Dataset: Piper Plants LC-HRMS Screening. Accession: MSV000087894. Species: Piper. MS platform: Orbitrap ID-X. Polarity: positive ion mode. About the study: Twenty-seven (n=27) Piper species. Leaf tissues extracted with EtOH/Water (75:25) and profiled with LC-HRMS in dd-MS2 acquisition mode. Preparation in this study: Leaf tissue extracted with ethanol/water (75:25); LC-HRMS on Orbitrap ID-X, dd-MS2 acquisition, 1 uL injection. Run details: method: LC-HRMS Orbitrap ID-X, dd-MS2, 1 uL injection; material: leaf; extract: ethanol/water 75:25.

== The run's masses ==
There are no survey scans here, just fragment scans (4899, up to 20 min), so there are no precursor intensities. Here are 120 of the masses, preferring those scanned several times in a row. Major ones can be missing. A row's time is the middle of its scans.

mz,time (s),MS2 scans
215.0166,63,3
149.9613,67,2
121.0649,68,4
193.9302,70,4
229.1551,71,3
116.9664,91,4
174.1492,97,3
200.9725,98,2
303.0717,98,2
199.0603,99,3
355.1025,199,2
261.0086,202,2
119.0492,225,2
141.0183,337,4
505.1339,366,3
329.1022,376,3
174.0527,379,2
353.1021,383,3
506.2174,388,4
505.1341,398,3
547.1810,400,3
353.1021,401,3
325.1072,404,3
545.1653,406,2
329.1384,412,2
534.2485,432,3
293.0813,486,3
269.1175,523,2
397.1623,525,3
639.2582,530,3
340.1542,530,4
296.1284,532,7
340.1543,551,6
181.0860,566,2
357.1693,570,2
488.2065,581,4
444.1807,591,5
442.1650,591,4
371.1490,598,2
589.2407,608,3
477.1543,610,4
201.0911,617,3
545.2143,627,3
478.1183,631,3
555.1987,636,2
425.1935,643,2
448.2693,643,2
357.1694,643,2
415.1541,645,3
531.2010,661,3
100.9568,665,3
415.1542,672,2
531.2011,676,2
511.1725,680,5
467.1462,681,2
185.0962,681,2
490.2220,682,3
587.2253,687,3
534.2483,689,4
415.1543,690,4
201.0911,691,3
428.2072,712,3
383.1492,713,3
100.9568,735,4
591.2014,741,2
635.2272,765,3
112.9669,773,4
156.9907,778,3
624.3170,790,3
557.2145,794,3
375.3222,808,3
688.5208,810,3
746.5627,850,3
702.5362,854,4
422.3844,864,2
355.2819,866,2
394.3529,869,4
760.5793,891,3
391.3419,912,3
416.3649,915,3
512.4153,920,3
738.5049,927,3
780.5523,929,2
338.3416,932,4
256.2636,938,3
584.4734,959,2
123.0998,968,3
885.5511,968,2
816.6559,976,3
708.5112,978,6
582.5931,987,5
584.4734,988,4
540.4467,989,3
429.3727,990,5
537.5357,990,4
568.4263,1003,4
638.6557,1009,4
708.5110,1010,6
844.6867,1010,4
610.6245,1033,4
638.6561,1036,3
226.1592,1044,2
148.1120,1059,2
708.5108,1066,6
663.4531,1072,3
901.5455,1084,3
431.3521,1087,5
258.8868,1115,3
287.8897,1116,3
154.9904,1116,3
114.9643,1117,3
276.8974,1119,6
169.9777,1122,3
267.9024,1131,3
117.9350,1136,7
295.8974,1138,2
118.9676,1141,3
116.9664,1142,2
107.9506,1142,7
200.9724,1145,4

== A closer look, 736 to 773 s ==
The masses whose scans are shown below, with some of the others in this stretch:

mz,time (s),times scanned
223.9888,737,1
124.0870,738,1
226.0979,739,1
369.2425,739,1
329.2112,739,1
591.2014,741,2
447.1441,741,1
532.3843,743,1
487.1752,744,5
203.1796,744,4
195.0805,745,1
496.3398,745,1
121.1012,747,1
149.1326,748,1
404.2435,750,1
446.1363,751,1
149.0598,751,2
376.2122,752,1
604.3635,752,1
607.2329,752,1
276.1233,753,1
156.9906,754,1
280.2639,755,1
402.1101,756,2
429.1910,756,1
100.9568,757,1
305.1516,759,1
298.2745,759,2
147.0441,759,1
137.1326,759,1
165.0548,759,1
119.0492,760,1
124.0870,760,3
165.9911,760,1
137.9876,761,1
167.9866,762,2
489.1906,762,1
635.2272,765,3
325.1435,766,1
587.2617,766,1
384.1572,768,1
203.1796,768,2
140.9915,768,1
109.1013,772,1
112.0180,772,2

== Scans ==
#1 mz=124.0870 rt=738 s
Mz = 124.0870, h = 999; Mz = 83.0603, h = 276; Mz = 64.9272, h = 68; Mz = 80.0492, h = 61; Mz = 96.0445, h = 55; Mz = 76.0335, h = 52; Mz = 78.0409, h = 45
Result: The ion is C6H10N3+.
Peak assignments: 80.0492 = C5H6N+ (loss of CH4N2); 83.0603 = C4H7N2+ (loss of C2H3N); 124.0870 = C6H10N3+ (precursor)

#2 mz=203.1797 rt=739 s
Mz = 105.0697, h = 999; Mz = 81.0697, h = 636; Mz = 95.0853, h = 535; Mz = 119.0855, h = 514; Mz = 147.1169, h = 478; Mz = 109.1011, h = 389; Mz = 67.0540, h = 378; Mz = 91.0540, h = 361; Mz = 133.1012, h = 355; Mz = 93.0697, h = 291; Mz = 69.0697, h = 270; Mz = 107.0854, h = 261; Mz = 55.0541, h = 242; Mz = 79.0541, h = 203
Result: The ion is C15H23+.
Peak assignments: 55.0541 = C4H7+; 67.0540 = C5H7+; 69.0697 = C5H9+; 79.0541 = C6H7+; 81.0697 = C6H9+; 91.0540 = C7H7+; 93.0697 = C7H9+; 95.0853 = C7H11+; 105.0697 = C8H9+ (loss of C7H14); 107.0854 = C8H11+ (loss of C7H12); 109.1011 = C8H13+ (loss of C7H10); 119.0855 = C9H11+ (loss of C6H12); 133.1012 = C10H13+ (loss of C5H10); 147.1169 = C11H15+ (loss of C4H8)

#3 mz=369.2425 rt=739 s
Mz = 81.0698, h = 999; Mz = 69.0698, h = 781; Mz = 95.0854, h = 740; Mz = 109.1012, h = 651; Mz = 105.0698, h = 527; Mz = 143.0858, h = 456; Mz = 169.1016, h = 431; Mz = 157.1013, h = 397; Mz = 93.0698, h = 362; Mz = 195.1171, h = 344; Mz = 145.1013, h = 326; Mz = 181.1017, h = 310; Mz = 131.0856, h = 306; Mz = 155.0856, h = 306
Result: The ion is C24H33O3+.
Peak assignments: 69.0698 = C5H9+; 81.0698 = C6H9+; 93.0698 = C7H9+; 95.0854 = C7H11+; 105.0698 = C8H9+; 109.1012 = C8H13+; 131.0856 = C10H11+; 143.0858 = C11H11+; 145.1013 = C11H13+; 155.0856 = C12H11+; 157.1013 = C12H13+; 169.1016 = C13H13+; 181.1017 = C14H13+; 195.1171 = C15H15+

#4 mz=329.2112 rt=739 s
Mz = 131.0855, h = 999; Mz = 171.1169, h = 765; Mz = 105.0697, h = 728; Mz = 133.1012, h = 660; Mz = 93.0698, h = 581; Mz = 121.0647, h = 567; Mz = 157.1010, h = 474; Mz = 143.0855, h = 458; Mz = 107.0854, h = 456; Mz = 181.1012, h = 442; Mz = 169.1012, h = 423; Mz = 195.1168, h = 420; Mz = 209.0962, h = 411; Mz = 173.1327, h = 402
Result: The ion is C21H29O3+.
Peak assignments: 93.0698 = C7H9+; 105.0697 = C8H9+; 107.0854 = C8H11+; 121.0647 = C8H9O+; 131.0855 = C10H11+; 133.1012 = C10H13+; 143.0855 = C11H11+; 157.1010 = C12H13+; 169.1012 = C13H13+; 171.1169 = C13H15+; 173.1327 = C13H17+; 181.1012 = C14H13+; 195.1168 = C15H15+

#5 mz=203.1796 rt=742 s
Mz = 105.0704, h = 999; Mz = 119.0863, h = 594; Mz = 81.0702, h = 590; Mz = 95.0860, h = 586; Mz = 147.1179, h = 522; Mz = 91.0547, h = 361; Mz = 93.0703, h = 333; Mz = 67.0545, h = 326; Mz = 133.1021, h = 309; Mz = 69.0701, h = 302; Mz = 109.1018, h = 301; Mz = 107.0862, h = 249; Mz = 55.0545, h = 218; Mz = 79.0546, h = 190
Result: The ion is C15H23+.
Peak assignments: 55.0545 = C4H7+; 67.0545 = C5H7+; 69.0701 = C5H9+; 79.0546 = C6H7+; 81.0702 = C6H9+; 91.0547 = C7H7+; 93.0703 = C7H9+; 95.0860 = C7H11+; 105.0704 = C8H9+ (loss of C7H14); 107.0862 = C8H11+ (loss of C7H12); 109.1018 = C8H13+ (loss of C7H10); 119.0863 = C9H11+ (loss of C6H12)

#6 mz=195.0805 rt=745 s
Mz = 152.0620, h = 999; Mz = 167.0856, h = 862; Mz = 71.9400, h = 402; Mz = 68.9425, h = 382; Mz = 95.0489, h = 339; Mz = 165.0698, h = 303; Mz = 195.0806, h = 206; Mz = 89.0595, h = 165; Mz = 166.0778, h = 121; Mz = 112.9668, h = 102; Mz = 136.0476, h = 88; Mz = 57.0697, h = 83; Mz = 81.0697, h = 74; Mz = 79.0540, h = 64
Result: The ion is C14H11O+.
Peak assignments: 79.0540 = C6H7+; 95.0489 = C6H7O+; 152.0620 = C12H8+•; 165.0698 = C13H9+ (loss of CH2O); 166.0778 = C13H10+•; 167.0856 = C13H11+ (loss of CO); 195.0806 = C14H11O+ (precursor)

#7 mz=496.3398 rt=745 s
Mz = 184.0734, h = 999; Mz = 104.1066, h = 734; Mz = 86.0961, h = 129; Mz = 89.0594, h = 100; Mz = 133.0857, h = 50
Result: LPC 16:0, C24H50NO7P, [M+H]+; lysophosphatidylcholine by its class-specific fragments.
Peak assignments: 86.0961 = C5H12N+; 104.1066 = C5H14NO+; 184.0734 = C5H15NO4P+

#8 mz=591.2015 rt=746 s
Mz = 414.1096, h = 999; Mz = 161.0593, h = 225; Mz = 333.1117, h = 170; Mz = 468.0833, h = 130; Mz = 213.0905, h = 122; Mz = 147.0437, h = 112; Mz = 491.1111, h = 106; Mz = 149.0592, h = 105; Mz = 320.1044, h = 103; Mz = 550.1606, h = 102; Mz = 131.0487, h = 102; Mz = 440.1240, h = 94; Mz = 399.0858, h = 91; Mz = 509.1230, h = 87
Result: Ranked ion formulas (unconfirmed): C36H31O8+, score 0.67. The first would be C36H30O8 as [M+H]+. Under C36H31O8+: fragment formulas: 509.1230 C30H21O8+, 491.1111 C30H19O7+, 399.0858 C24H15O6+, 333.1117 C21H17O4+, 213.0905 C14H13O2+, 161.0593 C10H9O2+, 149.0592 C9H9O2+, 147.0437 C9H7O2+, 131.0487 C9H7O+. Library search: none.

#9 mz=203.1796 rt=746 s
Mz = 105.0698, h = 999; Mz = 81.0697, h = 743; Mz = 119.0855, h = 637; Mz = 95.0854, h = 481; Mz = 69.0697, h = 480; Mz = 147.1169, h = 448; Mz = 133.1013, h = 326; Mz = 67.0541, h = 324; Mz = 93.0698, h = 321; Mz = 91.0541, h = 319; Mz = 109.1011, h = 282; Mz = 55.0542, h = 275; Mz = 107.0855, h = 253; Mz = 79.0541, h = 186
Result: The ion is C15H23+.
Peak assignments: 55.0542 = C4H7+; 67.0541 = C5H7+; 69.0697 = C5H9+; 79.0541 = C6H7+; 81.0697 = C6H9+; 91.0541 = C7H7+; 93.0698 = C7H9+; 95.0854 = C7H11+; 105.0698 = C8H9+ (loss of C7H14); 107.0855 = C8H11+ (loss of C7H12); 109.1011 = C8H13+ (loss of C7H10); 119.0855 = C9H11+ (loss of C6H12); 133.1013 = C10H13+ (loss of C5H10); 147.1169 = C11H15+ (loss of C4H8)

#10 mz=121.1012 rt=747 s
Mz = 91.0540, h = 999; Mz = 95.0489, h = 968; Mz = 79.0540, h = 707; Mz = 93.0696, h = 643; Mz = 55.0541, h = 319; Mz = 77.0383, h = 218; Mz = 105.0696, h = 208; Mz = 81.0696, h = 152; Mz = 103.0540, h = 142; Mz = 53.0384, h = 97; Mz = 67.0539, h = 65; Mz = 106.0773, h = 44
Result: The ion is C9H13+.
Peak assignments: 53.0384 = C4H5+ (loss of C5H8); 55.0541 = C4H7+ (loss of C5H6); 67.0539 = C5H7+ (loss of C4H6); 77.0383 = C6H5+ (loss of C3H8); 79.0540 = C6H7+ (loss of C3H6); 81.0696 = C6H9+ (loss of C3H4); 91.0540 = C7H7+ (loss of C2H6); 93.0696 = C7H9+ (loss of C2H4); 105.0696 = C8H9+ (loss of CH4)

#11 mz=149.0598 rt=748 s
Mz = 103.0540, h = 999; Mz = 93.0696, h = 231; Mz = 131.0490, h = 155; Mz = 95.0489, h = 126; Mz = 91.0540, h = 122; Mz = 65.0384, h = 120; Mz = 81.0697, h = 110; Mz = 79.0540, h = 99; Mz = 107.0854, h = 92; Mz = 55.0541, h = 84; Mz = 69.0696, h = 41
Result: C9H9O2+; most likely C9H8O2 as [M+H]+. No structure assigned.
Peak assignments: 65.0384 = C5H5+ (loss of C4H4O2); 79.0540 = C6H7+ (loss of C3H2O2); 91.0540 = C7H7+ (loss of C2H2O2); 93.0696 = C7H9+ (loss of C2O2); 95.0489 = C6H7O+ (loss of C3H2O); 103.0540 = C8H7+ (loss of CH2O2); 131.0490 = C9H7O+ (loss of H2O)

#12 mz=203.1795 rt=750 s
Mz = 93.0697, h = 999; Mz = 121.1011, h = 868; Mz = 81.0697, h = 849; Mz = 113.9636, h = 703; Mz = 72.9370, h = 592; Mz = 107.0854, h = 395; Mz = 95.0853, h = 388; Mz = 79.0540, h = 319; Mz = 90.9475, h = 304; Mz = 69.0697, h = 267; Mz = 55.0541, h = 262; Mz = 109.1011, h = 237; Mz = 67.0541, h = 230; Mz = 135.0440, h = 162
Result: The ion is C15H23+.
Peak assignments: 55.0541 = C4H7+; 67.0541 = C5H7+; 69.0697 = C5H9+; 79.0540 = C6H7+; 81.0697 = C6H9+; 93.0697 = C7H9+; 95.0853 = C7H11+; 107.0854 = C8H11+ (loss of C7H12); 109.1011 = C8H13+ (loss of C7H10); 121.1011 = C9H13+ (loss of C6H10)

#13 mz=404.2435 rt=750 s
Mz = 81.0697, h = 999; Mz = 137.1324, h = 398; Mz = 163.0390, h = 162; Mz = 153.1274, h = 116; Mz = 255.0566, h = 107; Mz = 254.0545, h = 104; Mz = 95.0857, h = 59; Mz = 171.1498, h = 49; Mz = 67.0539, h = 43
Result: Best ion formula, uncertain: C23H34NO5+.
Peak assignments: 67.0539 = C5H7+; 81.0697 = C6H9+; 95.0857 = C7H11+; 137.1324 = C10H17+; 153.1274 = C10H17O+; 163.0390 = C9H7O3+

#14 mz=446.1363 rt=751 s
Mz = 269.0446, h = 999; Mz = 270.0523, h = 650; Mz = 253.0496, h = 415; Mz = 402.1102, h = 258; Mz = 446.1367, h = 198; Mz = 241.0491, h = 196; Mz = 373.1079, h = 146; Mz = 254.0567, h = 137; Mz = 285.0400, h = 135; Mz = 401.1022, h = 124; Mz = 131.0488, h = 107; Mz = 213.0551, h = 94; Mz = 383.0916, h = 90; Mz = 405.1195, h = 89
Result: Ranked ion formulas (unconfirmed): C22H25NO7P+, score 0.28. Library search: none.

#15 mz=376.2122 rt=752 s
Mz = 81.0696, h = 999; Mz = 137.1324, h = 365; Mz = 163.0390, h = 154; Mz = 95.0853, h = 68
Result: The ion is C21H30NO5+.
Peak assignments: 81.0696 = C6H9+; 95.0853 = C7H11+; 137.1324 = C10H17+; 163.0390 = C9H7O3+

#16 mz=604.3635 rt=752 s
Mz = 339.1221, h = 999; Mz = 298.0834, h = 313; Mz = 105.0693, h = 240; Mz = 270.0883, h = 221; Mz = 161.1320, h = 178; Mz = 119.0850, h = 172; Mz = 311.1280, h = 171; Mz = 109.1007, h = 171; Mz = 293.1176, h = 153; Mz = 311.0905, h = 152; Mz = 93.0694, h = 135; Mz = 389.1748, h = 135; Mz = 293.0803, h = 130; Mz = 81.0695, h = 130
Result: Ranked ion formulas (unconfirmed): C37H50NO6+, score 0.69. Under C37H50NO6+: assigned ions: 389.1748 C25H25O4+, 339.1221 C20H19O5+, 311.1280 C19H19O4+, 311.0905 C18H15O5+, 293.1176 C19H17O3+, 293.0803 C18H13O4+, 161.1320 C12H17+, 119.0850 C9H11+, 109.1007 C8H13+, 105.0693 C8H9+, 93.0694 C7H9+, 81.0695 C6H9+. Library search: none.

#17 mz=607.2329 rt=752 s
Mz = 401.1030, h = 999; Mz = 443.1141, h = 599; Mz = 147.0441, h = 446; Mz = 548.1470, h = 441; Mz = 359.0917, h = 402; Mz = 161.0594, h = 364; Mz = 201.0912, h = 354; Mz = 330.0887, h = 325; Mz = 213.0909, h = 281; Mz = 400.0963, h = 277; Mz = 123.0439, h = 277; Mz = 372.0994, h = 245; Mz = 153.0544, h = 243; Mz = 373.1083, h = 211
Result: Fragments with one fitting formula: 153.0544 C8H9O3+, 123.0439 C7H7O2+. No formula scored well. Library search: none.

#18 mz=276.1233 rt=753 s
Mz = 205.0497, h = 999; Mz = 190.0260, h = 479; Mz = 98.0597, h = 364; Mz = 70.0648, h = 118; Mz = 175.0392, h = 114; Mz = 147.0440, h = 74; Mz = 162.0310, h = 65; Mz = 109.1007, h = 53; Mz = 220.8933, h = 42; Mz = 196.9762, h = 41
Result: C15H18NO4+; most likely C15H17NO4 as [M+H]+. No structure assigned.
Possible structures for C15H17NO4 [M+H]+ (probability): COc1cc2c(cc1C=CC(=O)N1CCCC1)OCO2 49%; COc1cc(C=CC(=O)N2CCCC2)cc2c1OCO2 5%; none of these 46%
Peak assignments: 70.0648 = C4H8N+; 98.0597 = C5H8NO+; 109.1007 = C8H13+; 147.0440 = C9H7O2+; 175.0392 = C10H7O3+; 190.0260 = C10H6O4+•; 205.0497 = C11H9O4+ (loss of C4H9N)

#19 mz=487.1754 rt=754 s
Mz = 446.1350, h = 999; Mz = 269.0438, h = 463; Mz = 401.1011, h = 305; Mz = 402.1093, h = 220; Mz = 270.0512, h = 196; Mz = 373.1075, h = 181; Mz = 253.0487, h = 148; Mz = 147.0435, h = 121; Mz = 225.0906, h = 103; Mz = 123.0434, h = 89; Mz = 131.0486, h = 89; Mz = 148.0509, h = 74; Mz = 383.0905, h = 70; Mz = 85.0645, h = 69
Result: Level 4: C29H27O7+.
Peak assignments: 85.0645 = C5H9O+; 123.0434 = C7H7O2+; 131.0486 = C9H7O+; 147.0435 = C9H7O2+; 225.0906 = C15H13O2+; 253.0487 = C15H9O4+; 269.0438 = C15H9O5+; 270.0512 = C15H10O5+•; 373.1075 = C23H17O5+; 383.0905 = C24H15O5+; 401.1011 = C24H17O6+ (loss of C5H10O); 402.1093 = C24H18O6+•; 446.1350 = C26H22O7+•

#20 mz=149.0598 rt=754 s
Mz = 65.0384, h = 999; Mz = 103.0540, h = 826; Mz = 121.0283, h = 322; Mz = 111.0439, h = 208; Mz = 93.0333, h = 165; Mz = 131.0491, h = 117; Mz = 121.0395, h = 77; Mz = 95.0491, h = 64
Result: The ion is C9H9O2+.
Peak assignments: 65.0384 = C5H5+ (loss of C4H4O2); 93.0333 = C6H5O+ (loss of C3H4O); 95.0491 = C6H7O+ (loss of C3H2O); 103.0540 = C8H7+ (loss of CH2O2); 111.0439 = C6H7O2+ (loss of C3H2); 121.0283 = C7H5O2+ (loss of C2H4); 131.0491 = C9H7O+ (loss of H2O)

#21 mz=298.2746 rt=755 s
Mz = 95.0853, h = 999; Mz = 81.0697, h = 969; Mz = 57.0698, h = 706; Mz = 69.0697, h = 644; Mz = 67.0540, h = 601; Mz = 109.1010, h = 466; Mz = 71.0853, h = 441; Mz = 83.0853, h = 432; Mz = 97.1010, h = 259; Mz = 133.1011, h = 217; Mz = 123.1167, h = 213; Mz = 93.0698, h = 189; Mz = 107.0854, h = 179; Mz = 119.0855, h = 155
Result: The ion is C18H36NO2+.
Peak assignments: 57.0698 = C4H9+; 67.0540 = C5H7+; 69.0697 = C5H9+; 71.0853 = C5H11+; 81.0697 = C6H9+; 83.0853 = C6H11+; 93.0698 = C7H9+; 95.0853 = C7H11+; 97.1010 = C7H13+; 107.0854 = C8H11+; 109.1010 = C8H13+; 119.0855 = C9H11+; 123.1167 = C9H15+; 133.1011 = C10H13+

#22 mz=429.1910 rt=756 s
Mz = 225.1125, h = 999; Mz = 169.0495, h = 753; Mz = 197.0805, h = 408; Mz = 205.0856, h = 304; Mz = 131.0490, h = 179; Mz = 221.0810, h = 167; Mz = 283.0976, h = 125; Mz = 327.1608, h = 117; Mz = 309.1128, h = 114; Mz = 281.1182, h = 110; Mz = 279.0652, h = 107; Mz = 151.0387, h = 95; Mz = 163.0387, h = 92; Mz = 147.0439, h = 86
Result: Best ion formula, uncertain: C24H29O7+.
Peak assignments: 131.0490 = C9H7O+; 147.0439 = C9H7O2+; 151.0387 = C8H7O3+; 163.0387 = C9H7O3+; 169.0495 = C8H9O4+; 197.0805 = C10H13O4+; 205.0856 = C12H13O3+; 221.0810 = C12H13O4+; 225.1125 = C12H17O4+; 309.1128 = C19H17O4+

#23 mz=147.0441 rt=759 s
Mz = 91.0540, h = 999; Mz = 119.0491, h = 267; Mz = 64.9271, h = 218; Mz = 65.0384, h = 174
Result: The ion is C9H7O2+.
Peak assignments: 65.0384 = C5H5+ (loss of C4H2O2); 91.0540 = C7H7+ (loss of C2O2); 119.0491 = C8H7O+ (loss of CO)

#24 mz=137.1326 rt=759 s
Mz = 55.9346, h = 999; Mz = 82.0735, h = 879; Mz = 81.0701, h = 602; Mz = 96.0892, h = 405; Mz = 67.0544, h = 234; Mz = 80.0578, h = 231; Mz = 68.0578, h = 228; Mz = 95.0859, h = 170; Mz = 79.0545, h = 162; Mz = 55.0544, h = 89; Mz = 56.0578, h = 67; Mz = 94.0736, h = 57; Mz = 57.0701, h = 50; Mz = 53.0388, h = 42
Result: The ion is C10H17+. Some main peaks are unassigned, so the spectrum may be mixed.

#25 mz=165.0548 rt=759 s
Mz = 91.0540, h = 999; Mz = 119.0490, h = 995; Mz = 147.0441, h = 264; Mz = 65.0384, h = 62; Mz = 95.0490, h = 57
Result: The ion is C9H9O3+. Class: Cinnamic acids and derivatives.
Peak assignments: 65.0384 = C5H5+; 91.0540 = C7H7+ (loss of C2H2O3); 95.0490 = C6H7O+ (loss of C3H2O2); 119.0490 = C8H7O+ (loss of CH2O2); 147.0441 = C9H7O2+ (loss of H2O)

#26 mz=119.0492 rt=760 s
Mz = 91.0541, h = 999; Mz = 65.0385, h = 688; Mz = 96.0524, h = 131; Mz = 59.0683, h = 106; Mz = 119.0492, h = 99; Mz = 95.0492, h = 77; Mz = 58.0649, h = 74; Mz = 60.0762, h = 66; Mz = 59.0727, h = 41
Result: The ion is C8H7O+.
Peak assignments: 65.0385 = C5H5+ (loss of C3H2O); 91.0541 = C7H7+ (loss of CO); 119.0492 = C8H7O+ (precursor)

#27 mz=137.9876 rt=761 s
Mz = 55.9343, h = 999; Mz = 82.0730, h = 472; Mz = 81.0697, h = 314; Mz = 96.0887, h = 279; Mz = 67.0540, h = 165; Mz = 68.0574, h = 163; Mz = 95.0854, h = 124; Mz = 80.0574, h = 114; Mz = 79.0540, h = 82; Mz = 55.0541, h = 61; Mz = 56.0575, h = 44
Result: No formula scored well. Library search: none.

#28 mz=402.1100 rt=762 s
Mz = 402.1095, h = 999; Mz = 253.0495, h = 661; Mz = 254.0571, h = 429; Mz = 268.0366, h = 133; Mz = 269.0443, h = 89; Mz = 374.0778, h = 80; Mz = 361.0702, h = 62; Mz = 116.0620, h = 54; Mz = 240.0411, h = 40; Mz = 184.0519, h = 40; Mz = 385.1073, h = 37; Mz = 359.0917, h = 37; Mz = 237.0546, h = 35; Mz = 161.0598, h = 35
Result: Losses from the precursor: C2H4 to 374.0778. Ranked ion formulas (unconfirmed): C17H19F3N3O3S+, score 0.48; C20H21NO6P+, score 0.40. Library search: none.

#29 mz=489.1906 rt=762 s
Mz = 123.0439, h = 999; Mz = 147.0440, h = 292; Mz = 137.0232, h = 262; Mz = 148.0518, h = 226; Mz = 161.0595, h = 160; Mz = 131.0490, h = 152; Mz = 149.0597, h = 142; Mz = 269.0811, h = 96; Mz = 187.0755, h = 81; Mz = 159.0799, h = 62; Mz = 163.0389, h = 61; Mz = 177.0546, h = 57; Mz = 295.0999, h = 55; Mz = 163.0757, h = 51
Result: Best ion formula, uncertain: C29H29O7+.
Peak assignments: 123.0439 = C7H7O2+; 131.0490 = C9H7O+; 137.0232 = C7H5O3+; 147.0440 = C9H7O2+; 148.0518 = C9H8O2+•; 149.0597 = C9H9O2+; 159.0799 = C11H11O+; 161.0595 = C10H9O2+; 163.0389 = C9H7O3+; 163.0757 = C10H11O2+; 177.0546 = C10H9O3+; 187.0755 = C12H11O2+; 269.0811 = C16H13O4+

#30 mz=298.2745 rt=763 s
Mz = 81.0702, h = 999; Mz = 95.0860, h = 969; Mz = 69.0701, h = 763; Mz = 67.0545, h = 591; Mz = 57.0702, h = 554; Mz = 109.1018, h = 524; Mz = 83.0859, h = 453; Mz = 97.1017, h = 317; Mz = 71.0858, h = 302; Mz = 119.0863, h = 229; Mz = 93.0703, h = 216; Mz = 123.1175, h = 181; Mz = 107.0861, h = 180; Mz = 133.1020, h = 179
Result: The ion is C18H36NO2+.
Peak assignments: 57.0702 = C4H9+; 67.0545 = C5H7+; 69.0701 = C5H9+; 71.0858 = C5H11+; 81.0702 = C6H9+; 83.0859 = C6H11+; 93.0703 = C7H9+; 95.0860 = C7H11+; 97.1017 = C7H13+; 107.0861 = C8H11+; 109.1018 = C8H13+; 119.0863 = C9H11+; 123.1175 = C9H15+; 133.1020 = C10H13+

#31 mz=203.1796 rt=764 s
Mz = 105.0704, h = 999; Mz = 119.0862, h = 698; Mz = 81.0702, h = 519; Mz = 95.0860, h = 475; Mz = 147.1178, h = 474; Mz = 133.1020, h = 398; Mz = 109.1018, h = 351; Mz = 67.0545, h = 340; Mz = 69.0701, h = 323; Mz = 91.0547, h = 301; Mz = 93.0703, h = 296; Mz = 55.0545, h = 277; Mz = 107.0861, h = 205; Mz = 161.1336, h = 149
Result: The ion is C15H23+.
Peak assignments: 55.0545 = C4H7+; 67.0545 = C5H7+; 69.0701 = C5H9+; 81.0702 = C6H9+; 91.0547 = C7H7+; 93.0703 = C7H9+; 95.0860 = C7H11+; 105.0704 = C8H9+ (loss of C7H14); 107.0861 = C8H11+ (loss of C7H12); 109.1018 = C8H13+ (loss of C7H10); 119.0862 = C9H11+ (loss of C6H12)

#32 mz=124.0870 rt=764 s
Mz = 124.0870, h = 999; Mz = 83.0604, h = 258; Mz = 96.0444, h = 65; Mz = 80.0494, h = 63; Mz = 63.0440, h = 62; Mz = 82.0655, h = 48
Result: The ion is C6H10N3+.
Peak assignments: 80.0494 = C5H6N+ (loss of CH4N2); 82.0655 = C5H8N+ (loss of CH2N2); 83.0604 = C4H7N2+ (loss of C2H3N); 124.0870 = C6H10N3+ (precursor)

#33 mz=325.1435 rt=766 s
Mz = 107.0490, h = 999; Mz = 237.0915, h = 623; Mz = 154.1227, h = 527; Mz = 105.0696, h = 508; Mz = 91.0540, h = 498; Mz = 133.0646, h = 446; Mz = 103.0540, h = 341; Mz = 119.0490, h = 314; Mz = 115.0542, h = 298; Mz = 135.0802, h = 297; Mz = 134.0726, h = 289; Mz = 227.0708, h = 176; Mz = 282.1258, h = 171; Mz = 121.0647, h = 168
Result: The ion is C20H21O4+.
Peak assignments: 91.0540 = C7H7+; 103.0540 = C8H7+; 105.0696 = C8H9+; 107.0490 = C7H7O+; 115.0542 = C9H7+; 119.0490 = C8H7O+; 121.0647 = C8H9O+; 133.0646 = C9H9O+; 134.0726 = C9H10O+•; 135.0802 = C9H11O+; 227.0708 = C14H11O3+ (loss of C6H10O); 237.0915 = C16H13O2+ (loss of C4H8O2)

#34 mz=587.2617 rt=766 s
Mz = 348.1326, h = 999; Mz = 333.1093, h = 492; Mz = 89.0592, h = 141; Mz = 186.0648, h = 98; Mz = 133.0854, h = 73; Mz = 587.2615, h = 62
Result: Fragments with one fitting formula: 133.0854 C6H13O3+, 89.0592 C4H9O2+. No formula scored well. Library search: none.

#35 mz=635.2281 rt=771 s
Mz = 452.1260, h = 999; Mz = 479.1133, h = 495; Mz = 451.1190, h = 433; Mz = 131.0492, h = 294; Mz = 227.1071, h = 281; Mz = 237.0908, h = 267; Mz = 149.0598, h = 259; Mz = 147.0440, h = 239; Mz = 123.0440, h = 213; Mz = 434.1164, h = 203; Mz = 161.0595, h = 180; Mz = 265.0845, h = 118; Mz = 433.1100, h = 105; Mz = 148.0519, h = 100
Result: Fragments with one fitting formula: 123.0440 C7H7O2+. No formula scored well. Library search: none.

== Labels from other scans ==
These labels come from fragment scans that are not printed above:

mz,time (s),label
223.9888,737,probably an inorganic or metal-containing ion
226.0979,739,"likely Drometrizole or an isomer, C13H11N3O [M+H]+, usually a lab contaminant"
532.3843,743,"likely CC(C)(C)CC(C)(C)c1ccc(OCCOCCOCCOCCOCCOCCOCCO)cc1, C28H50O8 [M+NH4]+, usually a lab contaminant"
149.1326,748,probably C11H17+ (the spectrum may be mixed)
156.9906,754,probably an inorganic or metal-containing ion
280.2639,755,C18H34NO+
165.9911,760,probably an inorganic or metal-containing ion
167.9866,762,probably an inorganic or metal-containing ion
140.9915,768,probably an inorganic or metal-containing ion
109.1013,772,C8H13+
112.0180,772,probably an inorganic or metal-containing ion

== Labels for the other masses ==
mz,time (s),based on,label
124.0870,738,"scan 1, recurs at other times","C6H10N3+ (perhaps background, or a peak's tail)"
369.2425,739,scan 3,C24H33O3+
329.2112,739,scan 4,C21H29O3+
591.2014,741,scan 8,unassigned
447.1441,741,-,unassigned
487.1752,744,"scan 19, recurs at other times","C29H27O7+ (perhaps background, or a peak's tail)"
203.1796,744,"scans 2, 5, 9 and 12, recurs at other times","C15H23+ (perhaps background, or a peak's tail)"
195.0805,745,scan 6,C14H11O+
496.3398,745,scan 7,"LPC 16:0, C24H50NO7P [M+H]+"
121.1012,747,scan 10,C9H13+
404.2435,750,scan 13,tentatively C23H34NO5+
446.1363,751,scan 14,unassigned
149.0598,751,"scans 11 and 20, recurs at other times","probably C9H8O2 [M+H]+ (perhaps background, or a peak's tail)"
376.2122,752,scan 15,C21H30NO5+
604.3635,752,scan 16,unassigned
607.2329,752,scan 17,unassigned
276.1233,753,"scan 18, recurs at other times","probably C15H17NO4 [M+H]+ (perhaps background, or a peak's tail)"
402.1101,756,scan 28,unassigned
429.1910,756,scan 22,tentatively C24H29O7+
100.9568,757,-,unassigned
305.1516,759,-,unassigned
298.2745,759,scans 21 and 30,C18H36NO2+
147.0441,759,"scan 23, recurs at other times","C9H7O2+ (perhaps background, or a peak's tail)"
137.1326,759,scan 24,probably C10H17+ (the spectrum may be mixed)
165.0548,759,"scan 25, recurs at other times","C9H9O3+ (perhaps background, or a peak's tail)"
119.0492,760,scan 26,C8H7O+
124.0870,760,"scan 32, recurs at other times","C6H10N3+ (perhaps background, or a peak's tail)"
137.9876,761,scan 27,unassigned
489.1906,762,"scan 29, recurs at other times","tentatively C29H29O7+ (perhaps background, or a peak's tail)"
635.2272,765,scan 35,unassigned
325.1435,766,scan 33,C20H21O4+
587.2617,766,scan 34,unassigned
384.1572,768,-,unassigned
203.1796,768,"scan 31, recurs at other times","C15H23+ (perhaps background, or a peak's tail)"